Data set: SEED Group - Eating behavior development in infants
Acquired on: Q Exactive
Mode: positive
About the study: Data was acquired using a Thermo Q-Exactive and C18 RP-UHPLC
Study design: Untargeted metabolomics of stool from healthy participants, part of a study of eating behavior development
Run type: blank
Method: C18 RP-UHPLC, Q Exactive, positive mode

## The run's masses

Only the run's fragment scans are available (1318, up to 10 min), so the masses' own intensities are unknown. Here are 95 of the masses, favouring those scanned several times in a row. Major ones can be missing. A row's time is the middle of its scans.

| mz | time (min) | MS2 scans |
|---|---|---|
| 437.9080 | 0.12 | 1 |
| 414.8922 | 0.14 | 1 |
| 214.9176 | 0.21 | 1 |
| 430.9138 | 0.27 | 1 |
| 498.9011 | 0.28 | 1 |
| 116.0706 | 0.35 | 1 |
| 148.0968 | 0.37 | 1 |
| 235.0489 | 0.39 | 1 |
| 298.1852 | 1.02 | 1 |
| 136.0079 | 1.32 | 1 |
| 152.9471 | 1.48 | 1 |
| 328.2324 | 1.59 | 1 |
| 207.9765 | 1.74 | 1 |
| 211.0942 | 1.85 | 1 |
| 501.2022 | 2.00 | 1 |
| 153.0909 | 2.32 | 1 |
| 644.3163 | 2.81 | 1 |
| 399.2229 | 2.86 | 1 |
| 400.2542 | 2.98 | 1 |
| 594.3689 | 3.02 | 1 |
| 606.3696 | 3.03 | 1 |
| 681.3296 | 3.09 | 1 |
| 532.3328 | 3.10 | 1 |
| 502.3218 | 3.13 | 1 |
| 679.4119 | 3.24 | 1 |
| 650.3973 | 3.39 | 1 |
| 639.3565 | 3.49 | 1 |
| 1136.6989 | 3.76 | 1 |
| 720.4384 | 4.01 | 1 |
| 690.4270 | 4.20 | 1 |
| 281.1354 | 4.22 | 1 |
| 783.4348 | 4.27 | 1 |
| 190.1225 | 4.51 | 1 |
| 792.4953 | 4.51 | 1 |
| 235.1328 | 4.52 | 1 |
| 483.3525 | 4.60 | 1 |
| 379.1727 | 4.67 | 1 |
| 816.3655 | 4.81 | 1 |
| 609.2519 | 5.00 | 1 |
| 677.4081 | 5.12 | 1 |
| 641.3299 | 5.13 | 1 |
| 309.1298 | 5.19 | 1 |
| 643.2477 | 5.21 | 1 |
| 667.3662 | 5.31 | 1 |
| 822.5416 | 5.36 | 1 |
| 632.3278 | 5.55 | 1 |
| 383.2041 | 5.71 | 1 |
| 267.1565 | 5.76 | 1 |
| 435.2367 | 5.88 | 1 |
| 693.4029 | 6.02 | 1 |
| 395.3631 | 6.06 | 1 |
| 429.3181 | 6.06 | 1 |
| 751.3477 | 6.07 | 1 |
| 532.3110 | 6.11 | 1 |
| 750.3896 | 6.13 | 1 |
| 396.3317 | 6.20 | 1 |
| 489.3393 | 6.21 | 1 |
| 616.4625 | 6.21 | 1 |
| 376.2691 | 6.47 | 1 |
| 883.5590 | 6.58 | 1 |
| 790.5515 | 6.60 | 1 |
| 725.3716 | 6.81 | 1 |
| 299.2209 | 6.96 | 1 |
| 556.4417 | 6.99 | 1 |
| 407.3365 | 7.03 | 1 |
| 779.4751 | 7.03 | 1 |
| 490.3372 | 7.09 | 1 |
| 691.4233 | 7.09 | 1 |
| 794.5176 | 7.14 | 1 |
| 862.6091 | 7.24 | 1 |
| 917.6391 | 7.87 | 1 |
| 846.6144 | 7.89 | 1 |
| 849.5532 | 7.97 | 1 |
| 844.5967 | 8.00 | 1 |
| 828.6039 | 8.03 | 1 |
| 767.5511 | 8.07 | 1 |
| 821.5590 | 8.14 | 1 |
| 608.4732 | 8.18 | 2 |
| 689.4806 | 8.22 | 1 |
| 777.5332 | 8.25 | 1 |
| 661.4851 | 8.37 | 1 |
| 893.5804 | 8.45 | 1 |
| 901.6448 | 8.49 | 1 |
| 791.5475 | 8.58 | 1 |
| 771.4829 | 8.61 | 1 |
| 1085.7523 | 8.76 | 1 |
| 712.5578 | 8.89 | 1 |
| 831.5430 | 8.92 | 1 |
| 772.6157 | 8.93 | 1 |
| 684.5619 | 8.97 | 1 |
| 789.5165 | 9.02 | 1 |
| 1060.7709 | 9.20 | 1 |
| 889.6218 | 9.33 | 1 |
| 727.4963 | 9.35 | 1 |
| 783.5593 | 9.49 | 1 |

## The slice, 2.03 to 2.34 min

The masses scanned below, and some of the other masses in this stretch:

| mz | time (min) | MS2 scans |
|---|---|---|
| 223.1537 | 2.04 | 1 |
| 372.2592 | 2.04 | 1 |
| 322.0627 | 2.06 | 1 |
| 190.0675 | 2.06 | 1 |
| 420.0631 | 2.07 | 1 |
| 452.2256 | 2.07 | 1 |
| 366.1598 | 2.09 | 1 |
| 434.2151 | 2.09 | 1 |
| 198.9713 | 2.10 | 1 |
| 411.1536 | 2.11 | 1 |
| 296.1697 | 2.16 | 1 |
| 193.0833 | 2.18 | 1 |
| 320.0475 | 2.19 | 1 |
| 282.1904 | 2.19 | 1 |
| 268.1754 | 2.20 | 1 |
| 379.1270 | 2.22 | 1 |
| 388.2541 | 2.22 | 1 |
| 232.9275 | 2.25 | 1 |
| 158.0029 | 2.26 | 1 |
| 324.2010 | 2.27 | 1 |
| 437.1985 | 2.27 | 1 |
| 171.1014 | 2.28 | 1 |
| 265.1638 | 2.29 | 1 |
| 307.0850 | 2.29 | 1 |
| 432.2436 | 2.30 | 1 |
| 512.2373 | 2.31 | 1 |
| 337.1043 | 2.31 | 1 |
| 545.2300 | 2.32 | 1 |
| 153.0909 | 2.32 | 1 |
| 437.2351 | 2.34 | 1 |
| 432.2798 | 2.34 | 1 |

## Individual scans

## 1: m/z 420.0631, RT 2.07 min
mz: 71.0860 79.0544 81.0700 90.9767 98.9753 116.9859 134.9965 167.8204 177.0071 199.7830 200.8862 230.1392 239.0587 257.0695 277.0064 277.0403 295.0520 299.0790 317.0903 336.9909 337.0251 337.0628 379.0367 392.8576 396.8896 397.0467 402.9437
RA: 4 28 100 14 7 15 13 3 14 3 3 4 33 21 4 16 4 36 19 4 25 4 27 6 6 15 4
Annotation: By mass alone: 81.0700 C6H9+, 79.0544 C6H7+. No formula scored well. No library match.

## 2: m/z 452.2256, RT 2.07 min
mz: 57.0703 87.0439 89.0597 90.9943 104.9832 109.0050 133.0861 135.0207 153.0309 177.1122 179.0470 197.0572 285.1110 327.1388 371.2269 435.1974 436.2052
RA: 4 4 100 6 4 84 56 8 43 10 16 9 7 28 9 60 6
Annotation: Tentative composition C16H39NO11P+. This ion alone may not settle the call. (p = 0.75).
Fragment ions:
  197.0572: C6H14O5P+
  179.0470: C6H12O4P+
  153.0309: C4H10O4P+
  135.0207: C4H8O3P+
  109.0050: C2H6O3P+
  89.0597: C4H9O2+
  87.0439: C4H7O2+
  57.0703: C4H9+

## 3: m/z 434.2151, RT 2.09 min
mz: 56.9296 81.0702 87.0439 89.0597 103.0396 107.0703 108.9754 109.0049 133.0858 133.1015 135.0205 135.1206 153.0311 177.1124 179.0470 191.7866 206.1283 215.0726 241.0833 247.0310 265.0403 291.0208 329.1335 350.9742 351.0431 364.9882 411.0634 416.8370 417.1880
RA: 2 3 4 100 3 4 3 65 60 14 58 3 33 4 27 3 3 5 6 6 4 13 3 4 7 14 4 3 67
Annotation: Likely formula C16H33O10P ([M+NH4]+, ion C16H37NO10P+). (p = 0.76).
Fragment ions:
  417.1880: C16H34O10P+ loss of NH3
  241.0833: C8H18O6P+
  179.0470: C6H12O4P+
  153.0311: C4H10O4P+
  135.0205: C4H8O3P+
  109.0049: C2H6O3P+
  89.0597: C4H9O2+
Ranked candidates for C16H33O10P [M+NH4]+:
  O=P1(O)CCOCCOCCOCCOCCOCCOCCOCCO1 (in silico), p=0.18
  none of these, p=0.82

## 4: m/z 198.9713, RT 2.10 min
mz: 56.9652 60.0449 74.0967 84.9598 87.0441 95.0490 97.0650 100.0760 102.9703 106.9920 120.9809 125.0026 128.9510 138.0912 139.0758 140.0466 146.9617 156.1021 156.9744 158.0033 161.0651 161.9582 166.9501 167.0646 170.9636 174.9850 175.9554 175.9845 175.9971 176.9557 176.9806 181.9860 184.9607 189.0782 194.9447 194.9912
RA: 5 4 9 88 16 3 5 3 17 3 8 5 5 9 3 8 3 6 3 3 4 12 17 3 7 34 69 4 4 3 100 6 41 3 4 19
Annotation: Reads as inorganic or metal-containing ion. (p = 0.80)

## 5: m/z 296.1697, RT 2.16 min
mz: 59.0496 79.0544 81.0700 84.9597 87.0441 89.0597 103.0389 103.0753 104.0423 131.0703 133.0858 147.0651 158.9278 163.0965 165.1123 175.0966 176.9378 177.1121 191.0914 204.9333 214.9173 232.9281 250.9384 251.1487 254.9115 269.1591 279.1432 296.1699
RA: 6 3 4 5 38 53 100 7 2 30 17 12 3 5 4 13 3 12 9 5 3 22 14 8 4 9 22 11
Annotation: Tentatively 1,4,7,10,13,16-hexaoxacyclooctadecan-2-one, O=C1COCCOCCOCCOCCOCCO1 (C12H22O7, [M+NH4]+). (p = 0.64).
Fragment ions:
  296.1699: C12H26NO7+ (precursor)
  279.1432: C12H23O7+ loss of NH3
  269.1591: C11H25O7+ loss of HCN
  251.1487: C11H23O6+ loss of CH3NO
  191.0914: C8H15O5+
  175.0966: C8H15O4+
  165.1123: C7H17O4+
  163.0965: C7H15O4+
  147.0651: C6H11O4+
  131.0703: C6H11O3+
  103.0753: C5H11O2+
  103.0389: C4H7O3+
  89.0597: C4H9O2+
  87.0441: C4H7O2+
  81.0700: C6H9+
  59.0496: C3H7O+
Ranked candidates for C12H22O7 [M+NH4]+:
  1,4,7,10,13,16-hexaoxacyclooctadecan-2-one, O=C1COCCOCCOCCOCCOCCO1, p=0.64
  none of these, p=0.36

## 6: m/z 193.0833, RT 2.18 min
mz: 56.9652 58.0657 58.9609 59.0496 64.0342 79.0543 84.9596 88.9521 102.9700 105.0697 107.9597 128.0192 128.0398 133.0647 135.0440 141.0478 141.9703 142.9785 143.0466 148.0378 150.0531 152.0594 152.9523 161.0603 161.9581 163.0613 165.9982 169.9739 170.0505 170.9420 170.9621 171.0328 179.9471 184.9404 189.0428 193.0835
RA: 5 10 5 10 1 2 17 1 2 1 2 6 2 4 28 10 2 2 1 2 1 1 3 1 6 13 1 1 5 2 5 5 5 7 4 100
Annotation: Composition C9H14NaO3+; not identified further. This ion alone may not settle the call.

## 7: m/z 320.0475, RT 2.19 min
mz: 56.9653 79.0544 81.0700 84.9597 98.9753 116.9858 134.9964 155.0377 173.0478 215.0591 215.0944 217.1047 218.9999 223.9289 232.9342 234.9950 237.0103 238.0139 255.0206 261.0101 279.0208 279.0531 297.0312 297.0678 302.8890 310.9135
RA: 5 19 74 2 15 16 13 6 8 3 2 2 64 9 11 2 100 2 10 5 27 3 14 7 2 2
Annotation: By mass alone: 81.0700 C6H9+, 79.0544 C6H7+. No formula scored well. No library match.

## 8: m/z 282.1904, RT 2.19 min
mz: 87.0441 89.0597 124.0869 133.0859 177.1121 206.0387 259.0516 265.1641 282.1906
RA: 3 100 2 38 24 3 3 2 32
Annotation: [M+NH4]+ of C12H24O6, probably 18-Crown-6, C1COCCOCCOCCOCCOCCO1. (p = 0.79). Likely class: Organooxygen compounds.
Fragment ions:
  282.1906: C12H28NO6+ (precursor)
  89.0597: C4H9O2+
Ranked candidates for C12H24O6 [M+NH4]+:
  18-Crown-6, C1COCCOCCOCCOCCOCCO1, p=0.79
  none of these, p=0.21

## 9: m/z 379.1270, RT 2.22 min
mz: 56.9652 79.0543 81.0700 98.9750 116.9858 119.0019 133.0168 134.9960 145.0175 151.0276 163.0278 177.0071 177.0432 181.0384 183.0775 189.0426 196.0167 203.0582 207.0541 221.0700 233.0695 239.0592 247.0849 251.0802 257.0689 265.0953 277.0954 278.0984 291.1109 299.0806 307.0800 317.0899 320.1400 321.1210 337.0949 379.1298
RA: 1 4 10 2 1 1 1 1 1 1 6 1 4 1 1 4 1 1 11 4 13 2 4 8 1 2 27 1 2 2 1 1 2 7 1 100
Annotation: Reads as metal adduct ion. (p = 0.53)

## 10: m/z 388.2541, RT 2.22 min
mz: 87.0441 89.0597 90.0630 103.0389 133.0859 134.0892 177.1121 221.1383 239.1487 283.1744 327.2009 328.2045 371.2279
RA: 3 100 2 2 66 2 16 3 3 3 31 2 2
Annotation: [M+NH4]+ of C16H34O9, probably Octaethylene glycol, OCCOCCOCCOCCOCCOCCOCCOCCO. (p = 0.88). Likely class: Organooxygen compounds.
Fragment ions:
  327.2009: C14H31O8+ from *OCCOCCOCCOCCOCCOCCOCCO
  89.0597: C4H9O2+ from *CCOCCO
Ranked candidates for C16H34O9 [M+NH4]+:
  Octaethylene glycol, OCCOCCOCCOCCOCCOCCOCCOCCO, p=0.88
  none of these, p=0.12

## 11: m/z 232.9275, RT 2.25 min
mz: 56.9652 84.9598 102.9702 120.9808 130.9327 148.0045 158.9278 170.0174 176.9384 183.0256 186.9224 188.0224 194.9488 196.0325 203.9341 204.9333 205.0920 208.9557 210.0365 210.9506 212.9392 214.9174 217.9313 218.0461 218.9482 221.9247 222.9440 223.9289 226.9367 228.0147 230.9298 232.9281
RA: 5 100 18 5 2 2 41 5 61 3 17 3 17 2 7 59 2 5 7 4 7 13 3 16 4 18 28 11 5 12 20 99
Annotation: Reads as inorganic or metal-containing ion. (p = 0.80)

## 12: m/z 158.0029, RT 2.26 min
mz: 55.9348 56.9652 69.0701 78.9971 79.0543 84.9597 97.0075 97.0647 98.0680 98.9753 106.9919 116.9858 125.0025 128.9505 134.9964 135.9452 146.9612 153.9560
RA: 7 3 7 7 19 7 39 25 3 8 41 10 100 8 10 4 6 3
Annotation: No formula scored well. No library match.

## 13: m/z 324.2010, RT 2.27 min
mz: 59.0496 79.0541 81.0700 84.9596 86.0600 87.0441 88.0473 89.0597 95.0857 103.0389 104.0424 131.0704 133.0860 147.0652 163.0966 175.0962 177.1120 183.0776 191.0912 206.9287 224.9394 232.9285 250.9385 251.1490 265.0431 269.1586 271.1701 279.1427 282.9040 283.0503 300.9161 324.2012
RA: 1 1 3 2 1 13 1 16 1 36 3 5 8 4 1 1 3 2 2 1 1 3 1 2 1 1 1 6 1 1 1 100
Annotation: Losses from the precursor: C2H7N to 279.1427. By mass alone: 147.0652 C6H11O4+, 131.0704 C6H11O3+, 103.0389 C4H7O3+, 89.0597 C4H9O2+, 87.0441 C4H7O2+, 81.0700 C6H9+. Possible markers: 89.0597 (polyethylene glycol unit). Candidate ion formulas, none certain: C14H30NO7+, score 0.23. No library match.

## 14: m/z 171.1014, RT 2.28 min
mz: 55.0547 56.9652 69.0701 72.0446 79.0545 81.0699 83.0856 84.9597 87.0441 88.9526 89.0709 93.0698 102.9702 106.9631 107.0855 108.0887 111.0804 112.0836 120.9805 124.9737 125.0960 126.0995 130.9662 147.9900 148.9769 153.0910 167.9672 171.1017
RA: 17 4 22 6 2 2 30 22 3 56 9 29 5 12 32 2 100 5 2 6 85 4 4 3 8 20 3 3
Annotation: Likely formula C9H14O3 ([M+H]+, ion C9H15O3+). (p = 0.78).
Fragment ions:
  171.1017: C9H15O3+ (precursor)
  153.0910: C9H13O2+ loss of H2O
  125.0960: C8H13O+ loss of CH2O2
  111.0804: C7H11O+ loss of C2H4O2
  107.0855: C8H11+ loss of CH2O2 + H2O
  93.0698: C7H9+ loss of C2H6O3
  83.0856: C6H11+ loss of C3H4O3
  69.0701: C5H9+
  55.0547: C4H7+

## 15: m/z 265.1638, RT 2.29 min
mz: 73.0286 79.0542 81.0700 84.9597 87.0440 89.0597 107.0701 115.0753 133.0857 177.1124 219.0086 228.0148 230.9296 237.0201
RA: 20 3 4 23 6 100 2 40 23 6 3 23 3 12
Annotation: Tentative composition C12H25O6+. This ion alone may not settle the call. (p = 0.56).
Fragment ions:
  115.0753: C6H11O2+
  89.0597: C4H9O2+
  87.0440: C4H7O2+
  73.0286: C3H5O2+

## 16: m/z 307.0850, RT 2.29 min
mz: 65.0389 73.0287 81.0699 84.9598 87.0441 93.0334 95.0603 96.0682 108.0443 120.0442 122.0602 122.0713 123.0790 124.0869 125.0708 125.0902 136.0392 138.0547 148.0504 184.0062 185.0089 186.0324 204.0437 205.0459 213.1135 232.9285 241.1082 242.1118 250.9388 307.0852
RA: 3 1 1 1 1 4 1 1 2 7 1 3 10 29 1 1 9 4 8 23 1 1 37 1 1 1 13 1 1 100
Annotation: [M+H]+ of C13H14N4O3S, probably Cc1cc(C)nc(NS(=O)(=O)c2ccc(NC=O)cc2)n1. (p = 0.73). Likely class: Benzene and substituted derivatives.
Fragment ions:
  307.0852: C13H15N4O3S+ (precursor)
  241.1082: C13H13N4O+ loss of H2O2S
  204.0437: C6H10N3O3S+
  184.0062: C7H6NO3S+ from *S(=O)(=O)c1ccc(NC=O)cc1
  148.0504: C7H6N3O+
  138.0547: C7H8NO2+
  136.0392: C7H6NO2+
  124.0869: C6H10N3+ from *Nc1nc(C)cc(C)n1
  123.0790: C6H9N3+•
  122.0713: C6H8N3+ from *Nc1nc(C)cc(C)n1
  120.0442: C7H6NO+ from *c1ccc(NC=O)cc1
  108.0443: C6H6NO+
  93.0334: C6H5O+
  65.0389: C5H5+
Ranked candidates for C13H14N4O3S [M+H]+:
  Cc1cc(C)nc(NS(=O)(=O)c2ccc(NC=O)cc2)n1, p=0.73
  none of these, p=0.27

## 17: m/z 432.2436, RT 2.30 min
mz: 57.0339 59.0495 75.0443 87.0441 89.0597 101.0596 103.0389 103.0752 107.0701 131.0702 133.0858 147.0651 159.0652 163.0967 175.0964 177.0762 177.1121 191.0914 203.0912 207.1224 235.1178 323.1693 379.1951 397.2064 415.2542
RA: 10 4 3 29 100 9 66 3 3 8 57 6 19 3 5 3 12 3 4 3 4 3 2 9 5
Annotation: Tentative composition C17H38NO11+. (p = 0.69).
Fragment ions:
  397.2064: C17H33O10+ loss of H2O + NH3
  235.1178: C10H19O6+
  175.0964: C8H15O4+
  159.0652: C7H11O4+
  147.0651: C6H11O4+
  131.0702: C6H11O3+
  103.0389: C4H7O3+
  101.0596: C5H9O2+
  89.0597: C4H9O2+
  87.0441: C4H7O2+
  57.0339: C3H5O+
Ranked candidates for C17H34O11 [M+NH4]+:
  O=C(O)OCCOCCOCCOCCOCCOCCOCCOCCO, p=0.49
  none of these, p=0.51

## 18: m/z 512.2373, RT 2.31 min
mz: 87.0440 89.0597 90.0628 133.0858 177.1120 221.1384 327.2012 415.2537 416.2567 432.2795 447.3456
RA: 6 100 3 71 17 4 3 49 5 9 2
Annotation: [M+NH4]+ of C18H38O13S, probably O=S(=O)(O)OCCOCCOCCOCCOCCOCCOCCOCCOCCO. (p = 0.72). Likely class: Organic sulfuric acids and derivatives.
Fragment ions:
  415.2537: C18H39O10+ from *OCCOCCOCCOCCOCCOCCOCCOCCOCCO
  89.0597: C4H9O2+ from *CCOCCO
  87.0440: C4H7O2+
Ranked candidates for C18H38O13S [M+NH4]+:
  O=S(=O)(O)OCCOCCOCCOCCOCCOCCOCCOCCOCCO, p=0.72
  none of these, p=0.28

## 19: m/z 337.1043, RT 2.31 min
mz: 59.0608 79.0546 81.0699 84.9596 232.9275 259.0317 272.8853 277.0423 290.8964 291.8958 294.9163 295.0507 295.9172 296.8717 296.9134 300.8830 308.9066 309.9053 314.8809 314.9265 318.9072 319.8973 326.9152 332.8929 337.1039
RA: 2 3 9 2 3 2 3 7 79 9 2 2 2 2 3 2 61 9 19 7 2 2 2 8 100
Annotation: Composition C18H18NaO5+; not identified further. This ion alone may not settle the call. Some main peaks are unassigned, so the spectrum may be mixed.

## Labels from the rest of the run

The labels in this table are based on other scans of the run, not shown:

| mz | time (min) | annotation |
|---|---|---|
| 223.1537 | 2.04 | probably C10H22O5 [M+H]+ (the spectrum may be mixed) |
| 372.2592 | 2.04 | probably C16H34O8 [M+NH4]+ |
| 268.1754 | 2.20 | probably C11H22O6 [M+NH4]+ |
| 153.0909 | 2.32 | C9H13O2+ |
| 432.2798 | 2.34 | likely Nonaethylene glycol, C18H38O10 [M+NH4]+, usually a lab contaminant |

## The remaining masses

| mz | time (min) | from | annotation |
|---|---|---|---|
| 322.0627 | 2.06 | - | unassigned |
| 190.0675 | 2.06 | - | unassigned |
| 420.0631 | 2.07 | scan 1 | unassigned |
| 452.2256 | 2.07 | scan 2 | tentatively C16H39NO11P+ |
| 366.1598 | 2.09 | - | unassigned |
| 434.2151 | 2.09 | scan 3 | probably C16H33O10P [M+NH4]+ |
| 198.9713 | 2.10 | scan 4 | probably an inorganic or metal-containing ion |
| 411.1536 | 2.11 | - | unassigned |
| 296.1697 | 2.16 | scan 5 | tentatively 1,4,7,10,13,16-hexaoxacyclooctadecan-2-one, C12H22O7 [M+NH4]+, usually a lab contaminant |
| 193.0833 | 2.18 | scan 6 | probably C9H14NaO3+ |
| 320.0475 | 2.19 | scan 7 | unassigned |
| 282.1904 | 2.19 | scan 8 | likely 18-Crown-6, C12H24O6 [M+NH4]+, usually a lab contaminant |
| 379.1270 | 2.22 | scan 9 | probably a metal adduct ion |
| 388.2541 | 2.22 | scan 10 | likely Octaethylene glycol, C16H34O9 [M+NH4]+, usually a lab contaminant |
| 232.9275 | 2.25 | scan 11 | probably an inorganic or metal-containing ion |
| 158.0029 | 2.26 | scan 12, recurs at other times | unassigned (perhaps background, or a peak's tail) |
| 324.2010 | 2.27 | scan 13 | unassigned |
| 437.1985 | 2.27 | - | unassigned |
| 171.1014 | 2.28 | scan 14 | probably C9H14O3 [M+H]+ |
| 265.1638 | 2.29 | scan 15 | tentatively C12H25O6+ |
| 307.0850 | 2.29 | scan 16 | likely Cc1cc(C)nc(NS(=O)(=O)c2ccc(NC=O)cc2)n1, C13H14N4O3S [M+H]+ |
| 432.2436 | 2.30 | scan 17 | tentatively C17H38NO11+ |
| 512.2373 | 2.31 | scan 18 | likely O=S(=O)(O)OCCOCCOCCOCCOCCOCCOCCOCCOCCO, C18H38O13S [M+NH4]+, usually a lab contaminant |
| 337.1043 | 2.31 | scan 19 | probably C18H18NaO5+ (the spectrum may be mixed) |
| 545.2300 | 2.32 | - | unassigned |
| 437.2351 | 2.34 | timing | probably [M+Na]+ of the molecule that gives 432.2798 (likely Nonaethylene glycol), usually a lab contaminant |

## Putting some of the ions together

- At 2.34 min, 2 masses probably come from one molecule, likely Nonaethylene glycol (C18H38O10), usually a lab contaminant: 432.2798 [M+NH4]+ and 437.2351 [M+Na]+.